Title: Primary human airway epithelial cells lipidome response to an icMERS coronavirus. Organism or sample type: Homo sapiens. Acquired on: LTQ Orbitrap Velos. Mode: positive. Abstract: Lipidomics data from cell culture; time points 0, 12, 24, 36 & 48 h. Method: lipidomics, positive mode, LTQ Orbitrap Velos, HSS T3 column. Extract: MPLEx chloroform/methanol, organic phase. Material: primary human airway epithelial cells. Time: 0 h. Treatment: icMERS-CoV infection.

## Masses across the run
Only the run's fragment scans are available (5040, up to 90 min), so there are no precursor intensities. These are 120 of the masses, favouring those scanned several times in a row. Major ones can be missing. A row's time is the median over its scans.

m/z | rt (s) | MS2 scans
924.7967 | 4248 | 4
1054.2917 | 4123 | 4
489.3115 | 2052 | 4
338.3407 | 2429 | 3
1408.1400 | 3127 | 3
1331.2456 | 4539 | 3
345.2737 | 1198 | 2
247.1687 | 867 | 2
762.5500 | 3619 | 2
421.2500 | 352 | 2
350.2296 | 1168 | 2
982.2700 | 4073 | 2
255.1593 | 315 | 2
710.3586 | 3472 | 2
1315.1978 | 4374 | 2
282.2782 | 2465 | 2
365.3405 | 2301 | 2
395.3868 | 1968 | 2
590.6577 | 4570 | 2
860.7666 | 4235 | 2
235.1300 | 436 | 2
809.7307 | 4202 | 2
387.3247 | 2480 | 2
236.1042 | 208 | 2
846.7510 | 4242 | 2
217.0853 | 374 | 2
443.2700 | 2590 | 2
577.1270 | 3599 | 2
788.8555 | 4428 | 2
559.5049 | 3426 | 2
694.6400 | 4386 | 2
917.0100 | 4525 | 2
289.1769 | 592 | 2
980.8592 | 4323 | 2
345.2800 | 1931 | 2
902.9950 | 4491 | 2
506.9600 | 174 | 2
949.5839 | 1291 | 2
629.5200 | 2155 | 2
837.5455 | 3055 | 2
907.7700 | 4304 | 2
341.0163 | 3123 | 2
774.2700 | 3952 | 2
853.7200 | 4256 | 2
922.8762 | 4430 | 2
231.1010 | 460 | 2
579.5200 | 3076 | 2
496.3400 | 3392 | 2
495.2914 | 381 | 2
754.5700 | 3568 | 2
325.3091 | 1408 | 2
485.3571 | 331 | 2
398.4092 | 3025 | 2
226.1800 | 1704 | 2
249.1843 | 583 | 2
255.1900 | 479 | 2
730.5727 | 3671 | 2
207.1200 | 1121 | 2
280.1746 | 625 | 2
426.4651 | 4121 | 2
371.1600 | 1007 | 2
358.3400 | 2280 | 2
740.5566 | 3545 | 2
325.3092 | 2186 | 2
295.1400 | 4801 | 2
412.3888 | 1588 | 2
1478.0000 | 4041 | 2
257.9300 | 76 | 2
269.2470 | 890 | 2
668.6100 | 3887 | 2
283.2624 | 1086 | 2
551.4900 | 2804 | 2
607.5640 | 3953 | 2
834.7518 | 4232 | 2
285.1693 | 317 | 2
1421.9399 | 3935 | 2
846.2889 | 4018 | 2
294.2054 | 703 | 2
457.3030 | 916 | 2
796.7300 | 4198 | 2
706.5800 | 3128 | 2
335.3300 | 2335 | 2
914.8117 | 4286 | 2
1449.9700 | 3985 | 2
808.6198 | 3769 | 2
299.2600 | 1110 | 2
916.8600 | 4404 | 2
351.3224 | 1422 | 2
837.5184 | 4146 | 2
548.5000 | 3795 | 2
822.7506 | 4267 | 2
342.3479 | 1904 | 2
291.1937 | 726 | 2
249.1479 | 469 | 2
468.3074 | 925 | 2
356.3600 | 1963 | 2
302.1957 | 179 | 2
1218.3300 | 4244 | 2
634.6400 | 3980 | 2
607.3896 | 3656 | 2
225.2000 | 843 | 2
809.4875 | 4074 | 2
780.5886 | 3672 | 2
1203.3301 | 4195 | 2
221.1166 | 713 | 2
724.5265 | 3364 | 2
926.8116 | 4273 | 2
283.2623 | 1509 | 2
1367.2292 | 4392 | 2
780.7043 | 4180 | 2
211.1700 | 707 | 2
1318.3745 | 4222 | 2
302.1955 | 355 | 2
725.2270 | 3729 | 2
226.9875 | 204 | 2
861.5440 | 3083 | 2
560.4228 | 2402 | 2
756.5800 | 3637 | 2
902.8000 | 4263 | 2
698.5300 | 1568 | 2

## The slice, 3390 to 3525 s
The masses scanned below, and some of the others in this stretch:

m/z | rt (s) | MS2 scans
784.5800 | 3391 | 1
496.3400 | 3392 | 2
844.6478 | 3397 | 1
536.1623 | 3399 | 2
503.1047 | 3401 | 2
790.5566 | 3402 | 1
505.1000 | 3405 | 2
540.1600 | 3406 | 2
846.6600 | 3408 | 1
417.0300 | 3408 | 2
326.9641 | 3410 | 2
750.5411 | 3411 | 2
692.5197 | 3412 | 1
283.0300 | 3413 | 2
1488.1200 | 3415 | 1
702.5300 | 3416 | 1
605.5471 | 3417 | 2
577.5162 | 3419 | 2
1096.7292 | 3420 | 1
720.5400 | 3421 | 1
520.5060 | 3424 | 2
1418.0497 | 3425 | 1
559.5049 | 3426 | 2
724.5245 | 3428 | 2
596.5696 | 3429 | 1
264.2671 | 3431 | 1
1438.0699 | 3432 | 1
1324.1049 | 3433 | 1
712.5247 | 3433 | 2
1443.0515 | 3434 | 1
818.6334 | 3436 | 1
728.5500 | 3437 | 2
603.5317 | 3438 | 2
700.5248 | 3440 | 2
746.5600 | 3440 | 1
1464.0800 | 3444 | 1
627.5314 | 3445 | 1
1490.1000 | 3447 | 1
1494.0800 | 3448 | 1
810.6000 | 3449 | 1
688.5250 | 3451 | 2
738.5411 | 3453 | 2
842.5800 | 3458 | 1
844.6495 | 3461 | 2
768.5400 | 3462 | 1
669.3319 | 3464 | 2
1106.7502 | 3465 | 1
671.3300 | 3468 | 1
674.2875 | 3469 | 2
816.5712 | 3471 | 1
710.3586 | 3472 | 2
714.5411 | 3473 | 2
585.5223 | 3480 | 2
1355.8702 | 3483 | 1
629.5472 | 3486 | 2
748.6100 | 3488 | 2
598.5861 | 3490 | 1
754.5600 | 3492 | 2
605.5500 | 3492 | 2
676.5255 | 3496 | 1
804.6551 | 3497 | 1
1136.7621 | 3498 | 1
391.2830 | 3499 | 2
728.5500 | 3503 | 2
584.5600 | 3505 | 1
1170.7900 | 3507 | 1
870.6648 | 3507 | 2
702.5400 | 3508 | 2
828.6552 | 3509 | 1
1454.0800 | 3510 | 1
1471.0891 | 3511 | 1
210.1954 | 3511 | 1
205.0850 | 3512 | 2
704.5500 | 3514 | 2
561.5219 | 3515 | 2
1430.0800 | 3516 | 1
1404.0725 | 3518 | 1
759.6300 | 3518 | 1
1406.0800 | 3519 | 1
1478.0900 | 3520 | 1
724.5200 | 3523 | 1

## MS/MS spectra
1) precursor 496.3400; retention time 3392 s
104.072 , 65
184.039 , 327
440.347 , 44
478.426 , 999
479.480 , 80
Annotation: Ion formula C24H51NO7P+; adduct and structure open. This scan alone may not settle the call. Some main peaks are unassigned, so the spectrum may be mixed.

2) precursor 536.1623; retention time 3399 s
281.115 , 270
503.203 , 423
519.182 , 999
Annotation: Reads as siloxane background ion. This scan alone may not settle the call.

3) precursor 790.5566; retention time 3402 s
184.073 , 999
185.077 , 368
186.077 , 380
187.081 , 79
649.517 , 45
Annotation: A weak lead: PS 36:1, C42H80NO10P, [M+H]+. The call may need more than this one scan.
Annotated peaks:
  649.517 C36H74O7P+
  184.073 C5H15NO4P+

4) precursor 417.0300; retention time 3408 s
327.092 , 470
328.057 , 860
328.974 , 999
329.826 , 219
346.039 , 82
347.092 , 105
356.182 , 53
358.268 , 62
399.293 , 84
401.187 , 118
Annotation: Reads as inorganic or metal-containing ion. This scan alone may not settle the call.

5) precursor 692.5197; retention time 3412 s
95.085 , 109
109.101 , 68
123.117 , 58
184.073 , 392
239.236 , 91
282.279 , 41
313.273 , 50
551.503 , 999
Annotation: Ion formula C37H75NO8P+; adduct and structure open. Class: Glycerophospholipids.
Annotated peaks:
  551.503 C35H67O4+
  313.273 C19H37O3+
  282.279 C18H36NO+
  239.236 C16H31O+
  184.073 C5H15NO4P+
  123.117 C9H15+
  109.101 C8H13+
  95.085 C7H11+

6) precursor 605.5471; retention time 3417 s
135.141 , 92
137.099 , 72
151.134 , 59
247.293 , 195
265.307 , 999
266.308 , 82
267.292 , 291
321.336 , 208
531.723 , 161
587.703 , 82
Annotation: Ion formula probably C39H73O4+. Some main peaks are unassigned, so the spectrum may be mixed.

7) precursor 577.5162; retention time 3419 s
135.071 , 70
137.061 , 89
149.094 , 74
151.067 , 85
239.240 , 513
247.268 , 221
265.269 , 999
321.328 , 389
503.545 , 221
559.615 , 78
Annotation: Ion formula C37H69O4+; adduct and structure open. This scan alone may not settle the call. Some main peaks are unassigned, so the spectrum may be mixed.

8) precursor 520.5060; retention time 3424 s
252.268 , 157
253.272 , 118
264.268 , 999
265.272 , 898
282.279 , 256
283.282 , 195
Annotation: [M+H-H2O]+ of Cer 18:1;O2/16:0, C34H67NO3 (rule-based lipid annotation). Double-bond positions are not determined.
Annotated peaks:
  282.279 C18H36NO+
  264.268 C18H34N+
  252.268 C17H34N+

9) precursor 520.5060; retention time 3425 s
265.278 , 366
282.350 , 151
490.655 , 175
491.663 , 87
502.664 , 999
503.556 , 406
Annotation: Reads as inorganic or metal-containing ion.

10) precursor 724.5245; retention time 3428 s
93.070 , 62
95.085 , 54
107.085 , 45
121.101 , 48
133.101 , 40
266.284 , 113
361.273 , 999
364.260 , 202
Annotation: Ion formula C41H75NO7P+; adduct and structure open. Class: Glycerophospholipids.
Annotated peaks:
  364.260 C18H39NO4P+
  361.273 C23H37O3+
  266.284 C18H36N+
  133.101 C10H13+
  121.101 C9H13+
  107.085 C8H11+
  95.085 C7H11+
  93.070 C7H9+

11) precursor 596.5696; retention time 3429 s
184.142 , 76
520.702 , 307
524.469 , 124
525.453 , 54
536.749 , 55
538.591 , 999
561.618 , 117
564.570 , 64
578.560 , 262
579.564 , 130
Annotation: Reads as inorganic or metal-containing ion.

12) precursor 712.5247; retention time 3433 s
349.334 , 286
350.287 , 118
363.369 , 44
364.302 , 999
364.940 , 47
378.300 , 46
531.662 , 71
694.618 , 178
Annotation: Ion formula C40H75NO7P+; adduct and structure open. This scan alone may not settle the call.

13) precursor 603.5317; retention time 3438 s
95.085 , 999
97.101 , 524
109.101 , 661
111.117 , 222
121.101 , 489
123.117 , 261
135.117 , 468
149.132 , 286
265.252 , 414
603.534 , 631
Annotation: Ion C39H71O4+, likely [M+H-H2O]+ of C39H72O5; structure open. Class: Glycerolipids.
Annotated peaks:
  603.534 C39H71O4+ (precursor)
  265.252 C18H33O+
  149.132 C11H17+
  135.117 C10H15+
  123.117 C9H15+
  121.101 C9H13+
  111.117 C8H15+
  109.101 C8H13+
  97.101 C7H13+
  95.085 C7H11+

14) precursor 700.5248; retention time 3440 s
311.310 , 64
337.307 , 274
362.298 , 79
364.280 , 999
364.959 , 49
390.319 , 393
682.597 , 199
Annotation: Ion formula C39H75NO7P+; adduct and structure open. This scan alone may not settle the call.

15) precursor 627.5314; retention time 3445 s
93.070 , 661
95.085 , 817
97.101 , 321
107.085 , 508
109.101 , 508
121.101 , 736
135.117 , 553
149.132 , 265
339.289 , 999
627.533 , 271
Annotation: Ion C41H71O4+, likely [M+H-H2O]+ of C41H72O5; structure open. Class: Glycerolipids.
Annotated peaks:
  627.533 C41H71O4+ (precursor)
  339.289 C21H39O3+
  149.132 C11H17+
  135.117 C10H15+
  121.101 C9H13+
  109.101 C8H13+
  107.085 C8H11+
  97.101 C7H13+
  95.085 C7H11+
  93.070 C7H9+

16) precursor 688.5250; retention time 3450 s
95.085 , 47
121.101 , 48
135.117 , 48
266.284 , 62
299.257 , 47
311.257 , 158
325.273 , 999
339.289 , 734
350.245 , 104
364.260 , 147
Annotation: Ion C38H75NO7P+, likely [M+H]+ of C38H74NO7P; structure open. Class: Glycerophospholipids.
Annotated peaks:
  364.260 C18H39NO4P+
  350.245 C17H37NO4P+
  339.289 C21H39O3+
  325.273 C20H37O3+
  311.257 C19H35O3+
  299.257 C18H35O3+
  266.284 C18H36N+
  135.117 C10H15+
  121.101 C9H13+
  95.085 C7H11+

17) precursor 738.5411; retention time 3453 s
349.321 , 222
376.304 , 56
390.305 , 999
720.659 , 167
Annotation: Ion formula C42H77NO7P+; adduct and structure open. Class: Glycerophospholipids. This scan alone may not settle the call.

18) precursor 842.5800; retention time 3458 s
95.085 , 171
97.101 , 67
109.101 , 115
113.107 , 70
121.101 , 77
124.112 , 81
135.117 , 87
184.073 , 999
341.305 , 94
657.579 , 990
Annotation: Fragments with one fitting formula: 135.117 C10H15+, 124.112 C8H14N+, 121.101 C9H13+, 113.107 C6H13N2+, 109.101 C8H13+, 97.101 C7H13+, 95.085 C7H11+.

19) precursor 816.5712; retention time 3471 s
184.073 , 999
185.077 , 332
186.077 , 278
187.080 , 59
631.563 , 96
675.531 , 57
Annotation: [M+H]+ of PS 38:2, C44H82NO10P.
Annotated peaks:
  675.531 C38H76O7P+
  631.563 C41H75O4+
  184.073 C5H15NO4P+

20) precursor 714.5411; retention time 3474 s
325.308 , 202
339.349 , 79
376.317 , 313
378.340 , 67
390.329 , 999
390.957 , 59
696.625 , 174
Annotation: Ion formula C40H77NO7P+; adduct and structure open. Class: Glycerophospholipids. This scan alone may not settle the call.
Annotated peaks:
  325.308 C21H41O2+

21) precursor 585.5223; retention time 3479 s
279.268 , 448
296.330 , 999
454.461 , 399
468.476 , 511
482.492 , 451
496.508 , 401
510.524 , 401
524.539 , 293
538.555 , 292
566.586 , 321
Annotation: Not annotated.

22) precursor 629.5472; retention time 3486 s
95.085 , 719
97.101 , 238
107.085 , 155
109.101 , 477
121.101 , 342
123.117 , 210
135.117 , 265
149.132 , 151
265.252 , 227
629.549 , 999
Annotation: Ion formula probably C41H73O4+.
Annotated peaks:
  629.549 C41H73O4+ (precursor)
  265.252 C18H33O+
  149.132 C11H17+
  135.117 C10H15+
  123.117 C9H15+
  121.101 C9H13+
  109.101 C8H13+
  107.085 C8H11+
  97.101 C7H13+
  95.085 C7H11+

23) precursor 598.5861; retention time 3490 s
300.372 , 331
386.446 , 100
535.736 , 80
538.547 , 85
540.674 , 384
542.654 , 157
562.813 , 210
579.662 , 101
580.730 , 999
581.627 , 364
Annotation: Reads as inorganic or metal-containing ion.

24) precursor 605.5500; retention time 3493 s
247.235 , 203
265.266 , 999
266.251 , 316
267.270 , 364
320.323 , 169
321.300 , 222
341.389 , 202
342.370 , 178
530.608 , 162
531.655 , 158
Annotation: Ion formula C39H73O4+; adduct and structure open. This scan alone may not settle the call.

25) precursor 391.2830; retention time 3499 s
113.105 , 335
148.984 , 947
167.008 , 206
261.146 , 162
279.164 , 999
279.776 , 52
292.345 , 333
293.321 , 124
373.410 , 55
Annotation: Ion formula probably C24H39O4+. Some main peaks are unassigned, so the spectrum may be mixed.

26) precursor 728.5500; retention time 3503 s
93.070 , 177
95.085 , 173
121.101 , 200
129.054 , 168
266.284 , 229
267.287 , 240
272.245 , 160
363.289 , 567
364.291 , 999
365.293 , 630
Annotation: Fragments with one fitting formula: 129.054 C6H9O3+, 121.101 C9H13+, 95.085 C7H11+, 93.070 C7H9+.

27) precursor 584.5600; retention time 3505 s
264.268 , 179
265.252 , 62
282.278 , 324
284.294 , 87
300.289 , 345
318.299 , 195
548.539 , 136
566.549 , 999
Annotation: Ion C36H74NO4+, likely [M+H]+ of C36H73NO4; structure open. Class: Sphingolipids.
Annotated peaks:
  566.549 C36H72NO3+
  548.539 C36H70NO2+
  318.299 C18H40NO3+
  300.289 C18H38NO2+
  284.294 C18H38NO+
  282.278 C18H36NO+
  265.252 C18H33O+
  264.268 C18H34N+

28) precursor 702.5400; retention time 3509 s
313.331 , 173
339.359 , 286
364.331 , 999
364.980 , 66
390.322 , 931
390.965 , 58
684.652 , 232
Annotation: Ion formula C39H77NO7P+; adduct and structure open. This scan alone may not settle the call.

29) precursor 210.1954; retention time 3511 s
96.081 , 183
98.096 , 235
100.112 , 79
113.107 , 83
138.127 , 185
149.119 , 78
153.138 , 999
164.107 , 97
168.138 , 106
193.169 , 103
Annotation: Ion C12H24N3+, likely [M+H]+ of C12H23N3; structure open.
Annotated peaks:
  193.169 C12H21N2+
  153.138 C9H17N2+
  138.127 C9H16N+
  113.107 C6H13N2+
  100.112 C6H14N+
  98.096 C6H12N+
  96.081 C6H10N+

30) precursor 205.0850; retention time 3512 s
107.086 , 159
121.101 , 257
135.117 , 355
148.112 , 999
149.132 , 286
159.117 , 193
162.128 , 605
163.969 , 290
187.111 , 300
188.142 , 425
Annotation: Fragments with one fitting formula: 121.101 C9H13+, 107.086 C8H11+.

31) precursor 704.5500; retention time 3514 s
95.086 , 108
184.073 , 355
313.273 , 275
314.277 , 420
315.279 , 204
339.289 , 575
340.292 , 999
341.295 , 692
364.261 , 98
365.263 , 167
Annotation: Fragments with one fitting formula: 95.086 C7H11+.

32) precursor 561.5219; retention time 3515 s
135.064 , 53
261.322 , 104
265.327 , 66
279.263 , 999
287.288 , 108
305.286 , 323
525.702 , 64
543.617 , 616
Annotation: Ion formula probably C37H69O3+. This scan alone may not settle the call. Some main peaks are unassigned, so the spectrum may be mixed.

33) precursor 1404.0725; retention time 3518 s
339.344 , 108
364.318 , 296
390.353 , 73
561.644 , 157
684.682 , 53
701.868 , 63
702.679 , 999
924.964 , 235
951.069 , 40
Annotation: Ion formula probably C78H153N2O14P2+. Another ion of the same compound would help confirm this. Some main peaks are unassigned, so the spectrum may be mixed.

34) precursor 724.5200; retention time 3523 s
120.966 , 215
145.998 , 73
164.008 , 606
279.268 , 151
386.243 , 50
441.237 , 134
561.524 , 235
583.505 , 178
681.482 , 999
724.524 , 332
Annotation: Ion C39H76NNaO7P+, likely [M+Na]+ of C39H76NO7P; structure open. Class: Glycerophospholipids.
Annotated peaks:
  724.524 C39H76NNaO7P+ (precursor)
  681.482 C37H71NaO7P+
  583.505 C37H68NaO3+
  561.524 C37H69O3+
  441.237 C21H39NaO6P+
  386.243 C18H38NNaO4P+
  279.268 C19H35O+
  164.008 C2H8NNaO4P+
  145.998 C2H6NNaO3P+

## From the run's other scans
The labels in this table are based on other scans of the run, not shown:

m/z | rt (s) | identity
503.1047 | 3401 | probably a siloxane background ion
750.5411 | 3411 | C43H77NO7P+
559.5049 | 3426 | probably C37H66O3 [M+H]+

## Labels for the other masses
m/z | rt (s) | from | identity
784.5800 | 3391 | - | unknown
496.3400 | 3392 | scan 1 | probably C24H51NO7P+ (the spectrum may be mixed)
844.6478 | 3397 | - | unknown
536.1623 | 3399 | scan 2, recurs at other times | probably a siloxane background ion (perhaps background, or a peak's tail)
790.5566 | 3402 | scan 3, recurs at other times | tentatively PS 36:1, C42H80NO10P [M+H]+ (perhaps background, or a peak's tail)
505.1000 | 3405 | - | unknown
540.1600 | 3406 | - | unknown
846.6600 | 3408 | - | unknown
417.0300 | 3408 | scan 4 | probably an inorganic or metal-containing ion
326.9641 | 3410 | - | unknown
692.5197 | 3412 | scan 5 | C37H75NO8P+
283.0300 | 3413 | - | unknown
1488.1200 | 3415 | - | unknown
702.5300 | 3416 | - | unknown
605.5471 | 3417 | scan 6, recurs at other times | tentatively C39H73O4+ (the spectrum may be mixed) (perhaps background, or a peak's tail)
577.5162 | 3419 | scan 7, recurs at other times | probably C37H69O4+ (the spectrum may be mixed) (perhaps background, or a peak's tail)
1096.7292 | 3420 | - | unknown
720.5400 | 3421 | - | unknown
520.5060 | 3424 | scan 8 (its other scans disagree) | Cer 18:1;O2/16:0, C34H67NO3 [M+H-H2O]+
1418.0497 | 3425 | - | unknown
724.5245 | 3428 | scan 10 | C41H75NO7P+
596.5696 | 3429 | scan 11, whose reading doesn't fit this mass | unknown
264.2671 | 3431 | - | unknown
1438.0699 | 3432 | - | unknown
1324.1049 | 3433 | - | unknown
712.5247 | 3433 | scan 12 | probably C40H75NO7P+
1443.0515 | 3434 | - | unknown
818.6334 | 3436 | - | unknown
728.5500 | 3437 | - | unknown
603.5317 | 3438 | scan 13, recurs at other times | probably C39H72O5 [M+H-H2O]+ (perhaps background, or a peak's tail)
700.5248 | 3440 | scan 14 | probably C39H75NO7P+
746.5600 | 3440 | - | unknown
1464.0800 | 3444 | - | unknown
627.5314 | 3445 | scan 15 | probably C41H72O5 [M+H-H2O]+
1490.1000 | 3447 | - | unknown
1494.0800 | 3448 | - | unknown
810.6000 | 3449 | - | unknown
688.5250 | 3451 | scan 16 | probably C38H74NO7P [M+H]+
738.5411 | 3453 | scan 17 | probably C42H77NO7P+
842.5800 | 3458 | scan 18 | unknown
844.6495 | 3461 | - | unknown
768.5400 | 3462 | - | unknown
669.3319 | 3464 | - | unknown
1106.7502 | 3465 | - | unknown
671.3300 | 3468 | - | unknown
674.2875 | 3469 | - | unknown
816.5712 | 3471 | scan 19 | PS 38:2, C44H82NO10P [M+H]+
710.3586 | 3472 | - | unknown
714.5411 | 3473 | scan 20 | probably C40H77NO7P+
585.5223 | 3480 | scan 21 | unknown
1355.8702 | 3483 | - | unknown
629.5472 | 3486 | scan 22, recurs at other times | tentatively C41H73O4+ (perhaps background, or a peak's tail)
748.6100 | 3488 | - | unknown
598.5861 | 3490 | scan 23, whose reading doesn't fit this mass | unknown
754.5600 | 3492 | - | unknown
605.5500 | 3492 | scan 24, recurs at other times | probably C39H73O4+ (perhaps background, or a peak's tail)
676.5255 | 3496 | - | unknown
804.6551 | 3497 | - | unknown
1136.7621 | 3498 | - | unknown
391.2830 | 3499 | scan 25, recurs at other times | tentatively C24H39O4+ (the spectrum may be mixed) (perhaps background, or a peak's tail)
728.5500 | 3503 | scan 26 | unknown
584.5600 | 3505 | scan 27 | probably C36H73NO4 [M+H]+
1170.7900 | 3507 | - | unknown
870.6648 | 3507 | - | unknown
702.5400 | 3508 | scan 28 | probably C39H77NO7P+
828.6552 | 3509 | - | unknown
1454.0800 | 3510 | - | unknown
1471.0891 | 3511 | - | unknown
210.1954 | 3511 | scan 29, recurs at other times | probably C12H23N3 [M+H]+ (perhaps background, or a peak's tail)
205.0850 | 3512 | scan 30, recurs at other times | unknown (perhaps background, or a peak's tail)
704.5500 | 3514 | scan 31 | unknown
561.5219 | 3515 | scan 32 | tentatively C37H69O3+ (the spectrum may be mixed)
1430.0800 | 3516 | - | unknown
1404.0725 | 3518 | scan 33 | tentatively C78H153N2O14P2+ (the spectrum may be mixed)
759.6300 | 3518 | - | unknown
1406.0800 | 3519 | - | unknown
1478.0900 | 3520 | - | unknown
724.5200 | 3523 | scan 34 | probably C39H76NO7P [M+Na]+